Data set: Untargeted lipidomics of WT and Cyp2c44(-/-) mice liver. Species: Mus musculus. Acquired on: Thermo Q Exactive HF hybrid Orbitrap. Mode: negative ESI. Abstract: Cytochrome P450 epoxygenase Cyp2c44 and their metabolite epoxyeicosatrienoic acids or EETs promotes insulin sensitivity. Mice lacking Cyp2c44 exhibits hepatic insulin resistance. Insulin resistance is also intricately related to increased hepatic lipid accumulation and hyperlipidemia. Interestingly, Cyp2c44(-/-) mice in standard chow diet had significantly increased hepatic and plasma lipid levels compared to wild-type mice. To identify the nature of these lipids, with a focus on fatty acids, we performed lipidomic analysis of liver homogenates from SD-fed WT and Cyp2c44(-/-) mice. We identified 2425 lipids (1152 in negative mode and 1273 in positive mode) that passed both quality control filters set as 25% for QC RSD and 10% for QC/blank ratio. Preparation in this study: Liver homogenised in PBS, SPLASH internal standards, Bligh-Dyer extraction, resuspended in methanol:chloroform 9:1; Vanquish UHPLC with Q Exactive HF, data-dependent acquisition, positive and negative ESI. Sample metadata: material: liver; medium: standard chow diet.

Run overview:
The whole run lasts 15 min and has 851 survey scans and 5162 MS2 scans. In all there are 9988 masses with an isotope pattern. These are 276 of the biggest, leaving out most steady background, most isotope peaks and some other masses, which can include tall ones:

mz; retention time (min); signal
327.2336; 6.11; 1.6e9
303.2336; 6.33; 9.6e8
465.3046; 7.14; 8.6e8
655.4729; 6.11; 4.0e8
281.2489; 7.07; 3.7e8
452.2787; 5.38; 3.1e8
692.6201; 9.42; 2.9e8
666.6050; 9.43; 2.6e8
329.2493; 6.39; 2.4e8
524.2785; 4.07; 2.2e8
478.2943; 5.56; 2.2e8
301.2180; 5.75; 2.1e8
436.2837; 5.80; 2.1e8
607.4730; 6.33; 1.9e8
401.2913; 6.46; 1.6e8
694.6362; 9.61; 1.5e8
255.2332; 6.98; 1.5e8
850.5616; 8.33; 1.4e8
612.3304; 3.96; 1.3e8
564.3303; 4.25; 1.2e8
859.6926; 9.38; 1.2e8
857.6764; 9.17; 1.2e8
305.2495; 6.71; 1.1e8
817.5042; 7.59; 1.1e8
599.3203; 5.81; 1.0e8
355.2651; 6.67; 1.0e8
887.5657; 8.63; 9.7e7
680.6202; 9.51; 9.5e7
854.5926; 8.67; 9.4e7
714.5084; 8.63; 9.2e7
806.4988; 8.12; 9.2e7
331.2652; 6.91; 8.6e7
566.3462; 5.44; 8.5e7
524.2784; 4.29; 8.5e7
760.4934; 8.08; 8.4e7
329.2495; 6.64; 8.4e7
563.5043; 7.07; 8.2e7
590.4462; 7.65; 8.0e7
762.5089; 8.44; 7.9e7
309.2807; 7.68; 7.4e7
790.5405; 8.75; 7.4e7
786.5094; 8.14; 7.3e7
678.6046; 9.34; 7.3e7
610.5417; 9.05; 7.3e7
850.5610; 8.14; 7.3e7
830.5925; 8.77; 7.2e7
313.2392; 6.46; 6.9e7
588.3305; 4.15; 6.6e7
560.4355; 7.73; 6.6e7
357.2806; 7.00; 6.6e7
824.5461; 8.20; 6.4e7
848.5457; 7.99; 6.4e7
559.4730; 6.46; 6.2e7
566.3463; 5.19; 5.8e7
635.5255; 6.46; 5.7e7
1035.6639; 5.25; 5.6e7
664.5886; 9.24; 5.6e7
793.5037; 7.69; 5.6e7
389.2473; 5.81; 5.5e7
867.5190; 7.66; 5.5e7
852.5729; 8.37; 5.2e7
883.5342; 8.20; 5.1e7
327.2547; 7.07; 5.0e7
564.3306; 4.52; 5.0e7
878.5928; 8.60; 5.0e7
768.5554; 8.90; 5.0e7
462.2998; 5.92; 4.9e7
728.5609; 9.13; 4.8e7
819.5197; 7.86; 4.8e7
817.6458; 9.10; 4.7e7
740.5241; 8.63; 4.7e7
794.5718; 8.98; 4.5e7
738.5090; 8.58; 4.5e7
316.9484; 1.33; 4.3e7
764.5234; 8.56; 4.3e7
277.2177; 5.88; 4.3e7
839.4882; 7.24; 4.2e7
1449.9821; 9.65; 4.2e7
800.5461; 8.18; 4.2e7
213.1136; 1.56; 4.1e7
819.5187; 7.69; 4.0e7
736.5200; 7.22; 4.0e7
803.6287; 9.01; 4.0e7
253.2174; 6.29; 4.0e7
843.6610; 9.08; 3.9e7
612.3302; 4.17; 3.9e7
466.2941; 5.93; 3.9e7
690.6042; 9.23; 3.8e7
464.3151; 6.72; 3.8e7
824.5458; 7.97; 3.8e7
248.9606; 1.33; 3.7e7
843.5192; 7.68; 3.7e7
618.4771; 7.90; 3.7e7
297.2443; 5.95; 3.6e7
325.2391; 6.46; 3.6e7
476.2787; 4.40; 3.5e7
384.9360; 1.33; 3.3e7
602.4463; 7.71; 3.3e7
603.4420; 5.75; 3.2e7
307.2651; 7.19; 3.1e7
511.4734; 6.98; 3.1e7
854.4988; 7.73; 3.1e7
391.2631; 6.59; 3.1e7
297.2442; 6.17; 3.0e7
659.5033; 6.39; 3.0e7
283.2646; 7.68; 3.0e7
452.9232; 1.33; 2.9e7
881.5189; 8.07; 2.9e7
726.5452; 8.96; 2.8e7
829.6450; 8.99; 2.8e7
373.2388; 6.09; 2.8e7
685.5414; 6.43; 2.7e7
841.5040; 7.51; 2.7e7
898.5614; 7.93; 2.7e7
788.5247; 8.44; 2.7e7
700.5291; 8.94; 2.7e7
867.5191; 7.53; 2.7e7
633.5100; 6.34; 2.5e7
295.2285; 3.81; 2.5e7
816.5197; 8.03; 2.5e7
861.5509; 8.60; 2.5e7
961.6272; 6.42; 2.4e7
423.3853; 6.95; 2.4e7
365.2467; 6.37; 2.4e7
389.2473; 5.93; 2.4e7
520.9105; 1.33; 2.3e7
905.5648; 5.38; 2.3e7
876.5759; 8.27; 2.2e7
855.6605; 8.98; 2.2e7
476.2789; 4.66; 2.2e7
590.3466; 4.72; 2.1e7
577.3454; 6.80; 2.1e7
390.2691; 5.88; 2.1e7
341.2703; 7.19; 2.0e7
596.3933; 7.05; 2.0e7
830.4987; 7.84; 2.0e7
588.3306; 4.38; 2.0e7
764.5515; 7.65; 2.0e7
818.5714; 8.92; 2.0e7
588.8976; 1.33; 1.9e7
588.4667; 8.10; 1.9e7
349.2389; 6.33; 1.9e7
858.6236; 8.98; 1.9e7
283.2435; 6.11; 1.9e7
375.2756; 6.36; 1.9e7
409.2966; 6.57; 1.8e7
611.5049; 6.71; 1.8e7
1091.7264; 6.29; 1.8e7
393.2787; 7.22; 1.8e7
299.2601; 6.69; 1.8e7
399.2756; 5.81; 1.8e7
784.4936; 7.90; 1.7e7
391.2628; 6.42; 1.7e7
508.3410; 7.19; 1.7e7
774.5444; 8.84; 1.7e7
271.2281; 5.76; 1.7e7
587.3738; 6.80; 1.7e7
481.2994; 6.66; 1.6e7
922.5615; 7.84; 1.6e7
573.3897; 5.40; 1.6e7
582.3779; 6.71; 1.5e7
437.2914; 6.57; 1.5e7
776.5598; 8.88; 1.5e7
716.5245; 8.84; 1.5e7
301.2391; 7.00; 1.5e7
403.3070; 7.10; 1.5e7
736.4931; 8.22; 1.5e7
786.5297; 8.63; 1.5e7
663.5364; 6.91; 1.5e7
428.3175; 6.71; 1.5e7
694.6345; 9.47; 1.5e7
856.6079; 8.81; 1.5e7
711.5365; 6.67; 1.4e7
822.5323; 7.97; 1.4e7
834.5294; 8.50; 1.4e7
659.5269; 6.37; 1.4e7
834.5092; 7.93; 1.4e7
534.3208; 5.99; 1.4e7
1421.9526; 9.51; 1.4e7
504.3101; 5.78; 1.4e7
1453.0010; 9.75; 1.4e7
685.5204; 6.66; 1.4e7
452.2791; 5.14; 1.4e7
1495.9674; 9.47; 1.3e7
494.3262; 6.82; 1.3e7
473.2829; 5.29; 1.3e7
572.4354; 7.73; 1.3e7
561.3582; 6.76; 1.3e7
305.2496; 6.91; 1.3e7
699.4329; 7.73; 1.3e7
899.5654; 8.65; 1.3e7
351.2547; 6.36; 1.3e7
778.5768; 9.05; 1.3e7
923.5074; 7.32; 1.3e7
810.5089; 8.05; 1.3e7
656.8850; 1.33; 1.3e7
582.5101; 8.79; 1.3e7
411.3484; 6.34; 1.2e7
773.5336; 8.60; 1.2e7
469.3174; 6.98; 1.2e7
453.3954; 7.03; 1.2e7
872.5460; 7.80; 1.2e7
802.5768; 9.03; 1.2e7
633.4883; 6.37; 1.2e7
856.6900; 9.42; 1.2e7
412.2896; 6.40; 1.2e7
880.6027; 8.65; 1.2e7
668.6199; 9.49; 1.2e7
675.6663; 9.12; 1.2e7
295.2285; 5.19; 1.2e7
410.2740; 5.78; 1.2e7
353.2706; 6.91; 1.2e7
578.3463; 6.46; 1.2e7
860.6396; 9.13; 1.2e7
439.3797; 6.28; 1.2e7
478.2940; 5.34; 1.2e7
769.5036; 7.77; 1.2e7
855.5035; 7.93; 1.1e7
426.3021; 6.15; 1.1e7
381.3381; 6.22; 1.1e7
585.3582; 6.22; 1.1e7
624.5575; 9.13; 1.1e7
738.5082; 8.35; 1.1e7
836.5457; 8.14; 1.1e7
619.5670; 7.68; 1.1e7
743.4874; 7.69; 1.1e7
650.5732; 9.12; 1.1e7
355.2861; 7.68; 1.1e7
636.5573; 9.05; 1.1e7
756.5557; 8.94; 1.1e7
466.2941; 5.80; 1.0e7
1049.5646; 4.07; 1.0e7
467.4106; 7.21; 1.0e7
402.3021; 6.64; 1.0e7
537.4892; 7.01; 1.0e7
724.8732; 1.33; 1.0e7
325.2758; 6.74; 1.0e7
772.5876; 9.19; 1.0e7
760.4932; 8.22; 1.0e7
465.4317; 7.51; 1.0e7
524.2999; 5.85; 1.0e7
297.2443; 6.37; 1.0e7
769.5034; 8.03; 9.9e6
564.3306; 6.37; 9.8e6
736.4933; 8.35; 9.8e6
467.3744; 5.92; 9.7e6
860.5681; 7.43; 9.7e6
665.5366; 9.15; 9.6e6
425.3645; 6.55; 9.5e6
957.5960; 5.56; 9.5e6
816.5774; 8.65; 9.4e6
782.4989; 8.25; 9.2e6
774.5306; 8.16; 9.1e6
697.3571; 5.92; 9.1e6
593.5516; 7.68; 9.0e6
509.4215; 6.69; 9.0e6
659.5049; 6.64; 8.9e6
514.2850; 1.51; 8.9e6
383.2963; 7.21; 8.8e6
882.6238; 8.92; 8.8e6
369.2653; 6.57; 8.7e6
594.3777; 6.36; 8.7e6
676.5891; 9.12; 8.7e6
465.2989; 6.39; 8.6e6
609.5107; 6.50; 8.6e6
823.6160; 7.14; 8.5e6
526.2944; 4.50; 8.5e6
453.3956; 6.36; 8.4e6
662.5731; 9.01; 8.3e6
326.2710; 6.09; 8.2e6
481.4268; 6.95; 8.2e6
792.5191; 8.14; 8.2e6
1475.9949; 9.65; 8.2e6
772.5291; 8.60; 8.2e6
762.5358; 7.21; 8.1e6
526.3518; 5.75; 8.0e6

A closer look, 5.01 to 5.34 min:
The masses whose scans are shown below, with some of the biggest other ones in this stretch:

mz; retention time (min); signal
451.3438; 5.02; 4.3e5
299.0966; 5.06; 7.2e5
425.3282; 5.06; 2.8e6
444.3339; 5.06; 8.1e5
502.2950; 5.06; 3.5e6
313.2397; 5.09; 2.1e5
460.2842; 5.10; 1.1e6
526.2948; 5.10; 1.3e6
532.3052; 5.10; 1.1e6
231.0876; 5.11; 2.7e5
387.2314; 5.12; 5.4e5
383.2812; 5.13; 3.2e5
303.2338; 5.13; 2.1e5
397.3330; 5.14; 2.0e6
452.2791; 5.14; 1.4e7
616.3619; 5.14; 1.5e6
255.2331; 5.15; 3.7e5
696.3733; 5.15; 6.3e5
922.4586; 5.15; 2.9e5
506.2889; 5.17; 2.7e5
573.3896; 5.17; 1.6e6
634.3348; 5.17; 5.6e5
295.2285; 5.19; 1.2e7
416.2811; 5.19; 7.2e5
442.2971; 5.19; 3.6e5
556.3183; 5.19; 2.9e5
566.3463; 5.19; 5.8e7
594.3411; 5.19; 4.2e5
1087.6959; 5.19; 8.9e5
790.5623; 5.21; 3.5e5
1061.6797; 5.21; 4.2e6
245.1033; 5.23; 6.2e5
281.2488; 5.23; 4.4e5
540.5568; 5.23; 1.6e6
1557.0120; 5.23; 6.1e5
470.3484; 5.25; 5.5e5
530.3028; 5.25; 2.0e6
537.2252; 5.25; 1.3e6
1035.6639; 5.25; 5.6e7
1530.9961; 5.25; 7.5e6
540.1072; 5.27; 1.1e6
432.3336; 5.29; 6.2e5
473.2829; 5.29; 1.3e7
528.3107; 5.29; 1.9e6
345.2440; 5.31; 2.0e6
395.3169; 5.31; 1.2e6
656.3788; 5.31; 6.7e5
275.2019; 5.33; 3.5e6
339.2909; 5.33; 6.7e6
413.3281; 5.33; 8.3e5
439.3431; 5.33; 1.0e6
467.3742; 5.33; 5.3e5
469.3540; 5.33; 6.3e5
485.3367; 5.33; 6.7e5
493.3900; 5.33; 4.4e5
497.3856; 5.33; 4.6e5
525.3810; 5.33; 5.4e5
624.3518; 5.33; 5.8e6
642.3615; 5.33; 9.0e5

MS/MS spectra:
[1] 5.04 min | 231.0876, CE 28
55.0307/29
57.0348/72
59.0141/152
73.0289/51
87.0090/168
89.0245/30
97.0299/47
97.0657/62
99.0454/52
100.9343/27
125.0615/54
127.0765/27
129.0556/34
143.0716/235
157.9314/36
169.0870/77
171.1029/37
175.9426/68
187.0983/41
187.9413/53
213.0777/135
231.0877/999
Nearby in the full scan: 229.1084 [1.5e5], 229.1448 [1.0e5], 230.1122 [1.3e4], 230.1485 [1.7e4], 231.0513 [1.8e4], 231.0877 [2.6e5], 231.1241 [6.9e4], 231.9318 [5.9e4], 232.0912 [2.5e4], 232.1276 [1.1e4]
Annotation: The ion is C10H15O6-.
Peak formulas, by exact mass: 231.0877: C10H15O6- precursor | 213.0777: C10H13O5- loss of H2O | 187.0983: C9H15O4- loss of CO2 | 169.0870: C9H13O3- loss of CH2O3 | 143.0716: C7H11O3- loss of C3H4O3 | 129.0556: C6H9O3- loss of C4H6O3 | 127.0765: C7H11O2- loss of C3H4O4 | 125.0615: C7H9O2- loss of C3H6O4 | 99.0454: C5H7O2- loss of C5H8O4 | 97.0657: C6H9O- loss of C4H6O5 | 97.0299: C5H5O2- loss of C5H10O4 | 89.0245: C3H5O3- loss of C7H10O3 | 87.0090: C3H3O3- loss of C7H12O3 | 73.0289: C3H5O2- loss of C7H10O4 | 59.0141: C2H3O2- loss of C8H12O4 | 57.0348: C3H5O- loss of C7H10O5

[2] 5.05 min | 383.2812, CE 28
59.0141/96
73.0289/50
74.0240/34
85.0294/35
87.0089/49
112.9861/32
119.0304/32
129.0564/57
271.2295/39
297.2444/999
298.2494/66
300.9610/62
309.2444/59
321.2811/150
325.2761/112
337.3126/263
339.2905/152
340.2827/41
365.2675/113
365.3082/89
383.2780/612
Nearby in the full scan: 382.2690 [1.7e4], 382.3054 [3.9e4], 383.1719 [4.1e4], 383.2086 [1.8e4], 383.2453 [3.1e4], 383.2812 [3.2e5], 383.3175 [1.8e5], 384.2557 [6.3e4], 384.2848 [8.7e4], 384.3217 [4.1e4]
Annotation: Neutral losses: CO2 to 339.2905. Candidate ion formulas, none certain: C22H39O5-, score 0.93. Assuming C22H39O5-: peaks explained: 339.2905 C21H39O3-, 325.2761 C20H37O3-, 321.2811 C21H37O2-, 309.2444 C19H33O3-, 297.2444 C18H33O3-, 129.0564 C6H9O3-, 87.0089 C3H3O3-, 73.0289 C3H5O2-, 59.0141 C2H3O2-. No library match.

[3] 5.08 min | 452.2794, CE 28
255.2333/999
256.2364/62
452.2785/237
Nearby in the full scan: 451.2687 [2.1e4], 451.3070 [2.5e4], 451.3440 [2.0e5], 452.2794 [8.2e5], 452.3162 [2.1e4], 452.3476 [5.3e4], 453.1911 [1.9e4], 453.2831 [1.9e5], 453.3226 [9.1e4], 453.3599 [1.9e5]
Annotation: Level 3: LPE 16:0 | C21H44NO7P | [M-H]-.
Peak formulas, by exact mass: 452.2785: C21H43NO7P- precursor | 255.2333: C16H31O2- loss of C5H12NO5P

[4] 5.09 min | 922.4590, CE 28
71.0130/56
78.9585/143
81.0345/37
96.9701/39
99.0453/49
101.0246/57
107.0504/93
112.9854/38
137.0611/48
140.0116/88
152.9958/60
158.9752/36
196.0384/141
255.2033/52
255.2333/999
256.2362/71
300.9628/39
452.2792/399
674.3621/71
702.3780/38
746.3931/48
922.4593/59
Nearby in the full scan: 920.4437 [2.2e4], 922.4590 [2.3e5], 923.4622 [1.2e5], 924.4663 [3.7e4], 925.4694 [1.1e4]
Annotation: Low-mass fragments fit 107.0504 C7H7O-, 101.0246 C4H5O3-. No formula scored well. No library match.

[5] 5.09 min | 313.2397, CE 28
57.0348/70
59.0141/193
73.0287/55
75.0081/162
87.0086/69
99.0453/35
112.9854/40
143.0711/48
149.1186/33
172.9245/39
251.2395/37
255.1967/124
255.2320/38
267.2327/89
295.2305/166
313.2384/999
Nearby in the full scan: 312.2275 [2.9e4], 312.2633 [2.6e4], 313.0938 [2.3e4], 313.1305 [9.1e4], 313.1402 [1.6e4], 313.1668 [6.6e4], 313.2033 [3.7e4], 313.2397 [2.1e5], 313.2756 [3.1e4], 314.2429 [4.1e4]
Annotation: Tentative composition C18H33O4-. The spectrum may be mixed.
Peak formulas, by exact mass: 313.2384: C18H33O4- precursor | 267.2327: C17H31O2- loss of CH2O2 | 255.1967: C15H27O3- loss of C3H6O | 251.2395: C17H31O- loss of CH2O3 | 149.1186: C7H17O3- loss of C11H16O | 143.0711: C7H11O3- loss of C11H22O | 99.0453: C5H7O2- | 87.0086: C3H3O3- | 75.0081: C2H3O3- | 73.0287: C3H5O2- | 59.0141: C2H3O2- | 57.0348: C3H5O-

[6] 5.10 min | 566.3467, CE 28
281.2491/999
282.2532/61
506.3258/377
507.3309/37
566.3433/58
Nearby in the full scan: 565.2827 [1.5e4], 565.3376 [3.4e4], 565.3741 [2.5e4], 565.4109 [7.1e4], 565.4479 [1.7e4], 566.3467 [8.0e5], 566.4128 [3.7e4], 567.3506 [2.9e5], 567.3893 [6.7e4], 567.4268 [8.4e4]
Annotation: LPC 18:1, C26H52NO7P, [M+HCOO]-; lysophosphatidylcholine by its class-specific fragments.
Peak formulas, by exact mass: 566.3433: C27H53NO9P- precursor | 506.3258: C25H49NO7P- loss of C2H4O2 | 281.2491: C18H33O2-

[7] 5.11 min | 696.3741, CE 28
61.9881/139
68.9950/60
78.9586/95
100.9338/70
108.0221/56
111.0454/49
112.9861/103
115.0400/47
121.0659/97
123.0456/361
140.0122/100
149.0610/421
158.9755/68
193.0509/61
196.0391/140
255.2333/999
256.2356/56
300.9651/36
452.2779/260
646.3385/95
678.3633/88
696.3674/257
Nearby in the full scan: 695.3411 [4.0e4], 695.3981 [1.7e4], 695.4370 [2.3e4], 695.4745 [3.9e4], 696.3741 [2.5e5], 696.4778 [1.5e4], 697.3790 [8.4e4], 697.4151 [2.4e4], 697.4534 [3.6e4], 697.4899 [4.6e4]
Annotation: Tentative composition C32H59NO13P-. This ion alone may not settle the call.
Peak formulas, by exact mass: 696.3674: C32H59NO13P- precursor | 678.3633: C32H57NO12P- loss of H2O | 646.3385: C31H53NO11P- | 452.2779: C21H43NO7P- | 255.2333: C16H31O2- | 196.0391: C5H11NO5P- | 193.0509: C10H9O4- | 149.0610: C9H9O2- | 140.0122: C2H7NO4P- | 123.0456: C7H7O2- | 121.0659: C8H9O- | 115.0400: C5H7O3- | 111.0454: C6H7O2- | 78.9586: O3P-

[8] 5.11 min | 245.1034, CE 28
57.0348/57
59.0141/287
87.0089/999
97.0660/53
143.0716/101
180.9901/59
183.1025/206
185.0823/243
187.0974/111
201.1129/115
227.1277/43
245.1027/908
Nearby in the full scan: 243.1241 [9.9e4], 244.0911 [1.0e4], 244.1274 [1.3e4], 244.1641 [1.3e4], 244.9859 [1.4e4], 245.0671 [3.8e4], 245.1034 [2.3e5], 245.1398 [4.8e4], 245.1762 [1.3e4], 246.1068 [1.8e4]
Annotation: The ion is C11H17O6-.
Peak formulas, by exact mass: 245.1027: C11H17O6- precursor | 201.1129: C10H17O4- loss of CO2 | 187.0974: C9H15O4- loss of C2H2O2 | 185.0823: C9H13O4- loss of C2H4O2 | 183.1025: C10H15O3- loss of CH2O3 | 143.0716: C7H11O3- loss of C4H6O3 | 97.0660: C6H9O- loss of C5H8O5 | 87.0089: C3H3O3- loss of C8H14O3 | 59.0141: C2H3O2- loss of C9H14O4 | 57.0348: C3H5O- loss of C8H12O5

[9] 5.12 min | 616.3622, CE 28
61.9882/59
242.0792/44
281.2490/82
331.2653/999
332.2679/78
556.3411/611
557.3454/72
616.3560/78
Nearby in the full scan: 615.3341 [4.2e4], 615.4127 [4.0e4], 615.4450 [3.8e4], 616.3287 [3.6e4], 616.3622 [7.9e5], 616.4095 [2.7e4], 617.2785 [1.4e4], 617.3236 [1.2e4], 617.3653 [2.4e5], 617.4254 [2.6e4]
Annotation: Fragments are those of a lysophosphatidylcholine. Mass fits LPC 22:4, C30H54NO7P, as [M+HCOO]-. Double-bond position and branching are not determined.
Peak formulas, by exact mass: 616.3560: C31H55NO9P- precursor | 556.3411: C29H51NO7P- loss of C2H4O2 | 331.2653: C22H35O2- | 281.2490: C18H33O2- | 242.0792: C7H17NO6P-

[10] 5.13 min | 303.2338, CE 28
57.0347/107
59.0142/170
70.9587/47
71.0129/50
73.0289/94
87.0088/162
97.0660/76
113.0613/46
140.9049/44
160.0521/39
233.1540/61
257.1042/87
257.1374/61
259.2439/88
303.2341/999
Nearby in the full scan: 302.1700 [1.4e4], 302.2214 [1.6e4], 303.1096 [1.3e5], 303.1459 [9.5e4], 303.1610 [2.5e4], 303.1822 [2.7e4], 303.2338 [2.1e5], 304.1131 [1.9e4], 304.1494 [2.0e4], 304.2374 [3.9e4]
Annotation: C20H31O2-; most likely C20H32O2 as [M-H]-. No structure assigned. The spectrum may be mixed.
Peak formulas, by exact mass: 303.2341: C20H31O2- precursor | 259.2439: C19H31- loss of CO2 | 113.0613: C6H9O2- loss of C14H22 | 97.0660: C6H9O- | 73.0289: C3H5O2- | 59.0142: C2H3O2- | 57.0347: C3H5O-

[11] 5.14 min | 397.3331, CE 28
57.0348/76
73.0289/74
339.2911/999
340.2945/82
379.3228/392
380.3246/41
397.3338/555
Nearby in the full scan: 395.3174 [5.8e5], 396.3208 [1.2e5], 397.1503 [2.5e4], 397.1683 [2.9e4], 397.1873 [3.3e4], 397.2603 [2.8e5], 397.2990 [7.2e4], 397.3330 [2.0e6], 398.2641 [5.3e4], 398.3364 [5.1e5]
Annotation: The ion is C24H45O4-.
Peak formulas, by exact mass: 397.3338: C24H45O4- precursor | 379.3228: C24H43O3- loss of H2O | 339.2911: C21H39O3- loss of C3H6O | 73.0289: C3H5O2- | 57.0348: C3H5O-

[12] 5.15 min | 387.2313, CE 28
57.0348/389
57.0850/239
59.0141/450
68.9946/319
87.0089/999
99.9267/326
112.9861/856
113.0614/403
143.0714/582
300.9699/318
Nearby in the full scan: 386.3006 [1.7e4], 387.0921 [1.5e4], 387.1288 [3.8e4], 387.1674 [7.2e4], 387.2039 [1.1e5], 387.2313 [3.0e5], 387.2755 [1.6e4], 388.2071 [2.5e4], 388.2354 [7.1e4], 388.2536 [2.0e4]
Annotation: Low-mass fragments fit 143.0714 C7H11O3-, 113.0614 C6H9O2-, 87.0089 C3H3O3-, 59.0141 C2H3O2-, 57.0348 C3H5O-. No formula scored well. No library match.

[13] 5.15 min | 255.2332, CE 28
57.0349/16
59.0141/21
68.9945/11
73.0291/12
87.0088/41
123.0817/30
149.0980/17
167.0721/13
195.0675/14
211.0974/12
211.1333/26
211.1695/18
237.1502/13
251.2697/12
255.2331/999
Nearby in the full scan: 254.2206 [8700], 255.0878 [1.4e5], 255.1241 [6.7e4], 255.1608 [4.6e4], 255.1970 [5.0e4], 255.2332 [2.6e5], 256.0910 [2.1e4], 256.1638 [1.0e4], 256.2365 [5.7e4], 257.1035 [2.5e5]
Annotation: The ion is C16H31O2-. Possibly formed in the source. The spectrum may be mixed.

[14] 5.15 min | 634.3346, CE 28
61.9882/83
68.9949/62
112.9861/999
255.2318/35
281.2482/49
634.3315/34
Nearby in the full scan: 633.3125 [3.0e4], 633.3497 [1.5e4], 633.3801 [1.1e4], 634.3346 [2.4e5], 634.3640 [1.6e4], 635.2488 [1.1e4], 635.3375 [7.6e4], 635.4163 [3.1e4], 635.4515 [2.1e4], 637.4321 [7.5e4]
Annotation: Elutes with scan 6, and the two masses fit one molecule, C26H52NO7P, as [M+HCOO]- there and [M+HCOO+HCOONa]- here. The ion is then C28H54NNaO11P-.
Peak formulas, by exact mass: 634.3315: C28H54NNaO11P- precursor | 281.2482: C18H33O2- | 112.9861: C2H2NaO4-

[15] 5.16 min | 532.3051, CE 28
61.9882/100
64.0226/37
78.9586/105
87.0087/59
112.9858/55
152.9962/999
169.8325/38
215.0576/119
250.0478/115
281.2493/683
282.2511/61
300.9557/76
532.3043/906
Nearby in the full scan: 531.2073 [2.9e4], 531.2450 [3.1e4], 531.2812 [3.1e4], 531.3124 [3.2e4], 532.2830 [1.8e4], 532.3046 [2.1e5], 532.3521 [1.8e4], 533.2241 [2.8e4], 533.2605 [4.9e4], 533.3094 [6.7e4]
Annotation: Tentative composition C26H47NO8P-. Likely class: Glycerophospholipids.
Peak formulas, by exact mass: 532.3043: C26H47NO8P- precursor | 281.2493: C18H33O2- | 152.9962: C3H6O5P- | 87.0087: C3H3O3- | 78.9586: O3P-

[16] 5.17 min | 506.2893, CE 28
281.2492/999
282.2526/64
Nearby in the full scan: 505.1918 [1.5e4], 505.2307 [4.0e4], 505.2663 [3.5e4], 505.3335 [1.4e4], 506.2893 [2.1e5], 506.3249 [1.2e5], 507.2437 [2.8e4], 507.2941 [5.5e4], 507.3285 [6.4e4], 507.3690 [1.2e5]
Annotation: Tentative composition C24H45NO8P-. Likely class: Glycerophospholipids.
Peak formulas, by exact mass: 281.2492: C18H33O2-

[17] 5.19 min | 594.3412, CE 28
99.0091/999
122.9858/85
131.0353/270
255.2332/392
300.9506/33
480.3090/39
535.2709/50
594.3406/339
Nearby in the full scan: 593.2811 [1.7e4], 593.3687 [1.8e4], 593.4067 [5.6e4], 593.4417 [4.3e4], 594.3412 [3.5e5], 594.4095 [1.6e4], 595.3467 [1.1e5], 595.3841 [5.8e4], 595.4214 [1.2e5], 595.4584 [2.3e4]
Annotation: Likely the lipid PC 20:1;O2 (C28H54NO10P, [M-H]-).
Peak formulas, by exact mass: 594.3406: C28H53NO10P- precursor | 535.2709: C25H44O10P- loss of C3H9N | 255.2332: C16H31O2- | 131.0353: C5H7O4- | 122.9858: C2H4O4P- | 99.0091: C4H3O3-

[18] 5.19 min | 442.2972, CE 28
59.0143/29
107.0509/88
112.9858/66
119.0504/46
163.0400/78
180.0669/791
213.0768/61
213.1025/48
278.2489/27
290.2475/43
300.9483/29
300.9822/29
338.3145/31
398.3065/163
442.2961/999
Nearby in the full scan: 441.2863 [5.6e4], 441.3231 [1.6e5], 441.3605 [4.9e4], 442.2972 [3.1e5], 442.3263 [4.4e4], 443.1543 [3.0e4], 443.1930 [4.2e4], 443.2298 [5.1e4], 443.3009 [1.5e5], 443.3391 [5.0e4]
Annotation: A weak lead: FA 18:2 amide of tyrosine, C27H41NO4, [M-H]-.
Peak formulas, by exact mass: 442.2961: C27H40NO4- precursor | 398.3065: C26H40NO2- loss of CO2 | 180.0669: C9H10NO3- | 163.0400: C9H7O3- | 119.0504: C8H7O- | 107.0509: C7H7O-

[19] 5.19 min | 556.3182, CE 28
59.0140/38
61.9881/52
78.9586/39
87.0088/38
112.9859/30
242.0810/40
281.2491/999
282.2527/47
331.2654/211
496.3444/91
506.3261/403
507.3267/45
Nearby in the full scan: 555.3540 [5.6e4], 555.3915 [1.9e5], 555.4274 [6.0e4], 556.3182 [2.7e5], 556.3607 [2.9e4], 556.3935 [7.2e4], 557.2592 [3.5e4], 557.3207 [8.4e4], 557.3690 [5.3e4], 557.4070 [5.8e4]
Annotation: Comes out with scan 6, and together they fit one molecule, C26H52NO7P, as [M+HCOO]- there and [M+Cl]- here. A weak lead: LPC 18:1, C26H52NO7P, [M+Cl]-.
Peak formulas, by exact mass: 281.2491: C18H33O2-

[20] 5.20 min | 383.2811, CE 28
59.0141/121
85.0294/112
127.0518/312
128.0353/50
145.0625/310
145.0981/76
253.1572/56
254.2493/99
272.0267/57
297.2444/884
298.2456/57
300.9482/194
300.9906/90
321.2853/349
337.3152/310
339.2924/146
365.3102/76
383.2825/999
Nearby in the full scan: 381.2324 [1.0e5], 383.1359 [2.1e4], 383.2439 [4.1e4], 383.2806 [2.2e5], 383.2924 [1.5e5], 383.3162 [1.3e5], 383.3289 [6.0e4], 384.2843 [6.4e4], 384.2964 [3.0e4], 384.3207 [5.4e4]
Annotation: The ion is C22H39O5-. The spectrum may be mixed.

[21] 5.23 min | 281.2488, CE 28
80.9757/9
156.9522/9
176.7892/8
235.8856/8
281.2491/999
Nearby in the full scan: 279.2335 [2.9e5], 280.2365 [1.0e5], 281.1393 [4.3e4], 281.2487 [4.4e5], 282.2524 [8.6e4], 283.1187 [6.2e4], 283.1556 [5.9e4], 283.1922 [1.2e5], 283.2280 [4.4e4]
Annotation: The ion is C18H33O2-.

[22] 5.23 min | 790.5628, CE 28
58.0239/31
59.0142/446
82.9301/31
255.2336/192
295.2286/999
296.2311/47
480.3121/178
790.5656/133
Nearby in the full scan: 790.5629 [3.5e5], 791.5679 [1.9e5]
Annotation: C42H81NO10P-; most likely C42H82NO10P as [M-H]-. No structure assigned. Likely class: Glycerophospholipids.
Peak formulas, by exact mass: 790.5656: C42H81NO10P- precursor | 480.3121: C23H47NO7P- | 295.2286: C18H31O3- | 255.2336: C16H31O2- | 59.0142: C2H3O2-

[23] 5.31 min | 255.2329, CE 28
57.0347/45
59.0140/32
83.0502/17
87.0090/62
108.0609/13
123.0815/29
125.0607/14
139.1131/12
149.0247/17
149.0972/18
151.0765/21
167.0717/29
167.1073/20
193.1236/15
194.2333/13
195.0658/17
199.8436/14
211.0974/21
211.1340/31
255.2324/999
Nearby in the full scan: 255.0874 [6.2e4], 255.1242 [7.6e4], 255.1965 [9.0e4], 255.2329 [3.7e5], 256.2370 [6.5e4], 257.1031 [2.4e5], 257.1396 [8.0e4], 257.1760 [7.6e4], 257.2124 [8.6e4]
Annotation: The ion is C16H31O2-. Possibly formed in the source.

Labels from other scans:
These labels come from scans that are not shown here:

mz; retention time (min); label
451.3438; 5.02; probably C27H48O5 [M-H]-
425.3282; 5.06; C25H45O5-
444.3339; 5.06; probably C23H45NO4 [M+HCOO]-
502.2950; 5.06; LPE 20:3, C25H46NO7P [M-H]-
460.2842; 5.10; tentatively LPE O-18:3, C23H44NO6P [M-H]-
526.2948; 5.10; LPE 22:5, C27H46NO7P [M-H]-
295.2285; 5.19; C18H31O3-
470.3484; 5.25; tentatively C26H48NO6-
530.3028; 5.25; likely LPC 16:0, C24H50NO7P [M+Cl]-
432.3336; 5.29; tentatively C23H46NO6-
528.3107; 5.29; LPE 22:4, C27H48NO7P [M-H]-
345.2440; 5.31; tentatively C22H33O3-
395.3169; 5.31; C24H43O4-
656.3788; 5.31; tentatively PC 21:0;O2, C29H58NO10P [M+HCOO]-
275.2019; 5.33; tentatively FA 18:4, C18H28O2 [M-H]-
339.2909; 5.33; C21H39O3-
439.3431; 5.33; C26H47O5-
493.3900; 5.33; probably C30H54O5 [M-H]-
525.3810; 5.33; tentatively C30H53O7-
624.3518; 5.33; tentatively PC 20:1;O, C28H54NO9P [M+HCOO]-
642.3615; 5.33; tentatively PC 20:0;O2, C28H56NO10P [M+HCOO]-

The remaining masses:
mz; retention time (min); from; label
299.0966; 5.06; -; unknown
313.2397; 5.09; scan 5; tentatively C18H33O4- (the spectrum may be mixed)
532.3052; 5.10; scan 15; tentatively C26H47NO8P-
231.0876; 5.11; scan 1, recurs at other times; C10H15O6- (perhaps background, or a peak's tail)
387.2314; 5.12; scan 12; unknown
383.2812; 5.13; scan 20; probably C22H39O5- (the spectrum may be mixed)
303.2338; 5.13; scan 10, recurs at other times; probably C20H32O2 [M-H]- (the spectrum may be mixed) (perhaps background, or a peak's tail)
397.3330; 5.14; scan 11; C24H45O4-
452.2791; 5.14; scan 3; LPE 16:0, C21H44NO7P [M-H]-
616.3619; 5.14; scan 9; LPC 22:4, C30H54NO7P [M+HCOO]-
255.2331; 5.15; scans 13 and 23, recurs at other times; probably C16H31O2- (the spectrum may be mixed) (perhaps background, or a peak's tail)
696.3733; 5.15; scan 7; tentatively C32H59NO13P-
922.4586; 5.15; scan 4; unknown
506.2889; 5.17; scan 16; tentatively C24H45NO8P-
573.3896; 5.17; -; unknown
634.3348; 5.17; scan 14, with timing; probably [M+HCOO+HCOONa]- of the molecule that gives 566.3463 (LPC 18:1)
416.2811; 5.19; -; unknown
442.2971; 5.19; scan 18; tentatively FA 18:2 amide of tyrosine, C27H41NO4 [M-H]-
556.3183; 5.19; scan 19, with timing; probably [M+Cl]- of the molecule that gives 566.3463 (LPC 18:1)
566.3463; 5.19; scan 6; LPC 18:1, C26H52NO7P [M+HCOO]-
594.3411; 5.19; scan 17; likely PC 20:1;O2, C28H54NO10P [M-H]-
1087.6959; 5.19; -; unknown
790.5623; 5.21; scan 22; probably C42H82NO10P [M-H]-
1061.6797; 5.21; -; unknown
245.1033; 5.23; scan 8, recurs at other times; C11H17O6- (perhaps background, or a peak's tail)
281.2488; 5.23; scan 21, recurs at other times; probably C18H33O2- (perhaps background, or a peak's tail)
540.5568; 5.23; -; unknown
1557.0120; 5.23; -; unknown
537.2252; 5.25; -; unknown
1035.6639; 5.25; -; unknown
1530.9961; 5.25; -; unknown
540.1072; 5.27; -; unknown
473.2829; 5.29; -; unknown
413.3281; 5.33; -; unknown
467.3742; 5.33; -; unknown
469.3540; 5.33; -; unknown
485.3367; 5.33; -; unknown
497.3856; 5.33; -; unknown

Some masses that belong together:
- At 5.19 min, 3 masses probably come from one molecule, LPC 18:1 (C26H52NO7P): 566.3463 [M+HCOO]-, 556.3183 [M+Cl]- and 634.3348 [M+HCOO+HCOONa]-.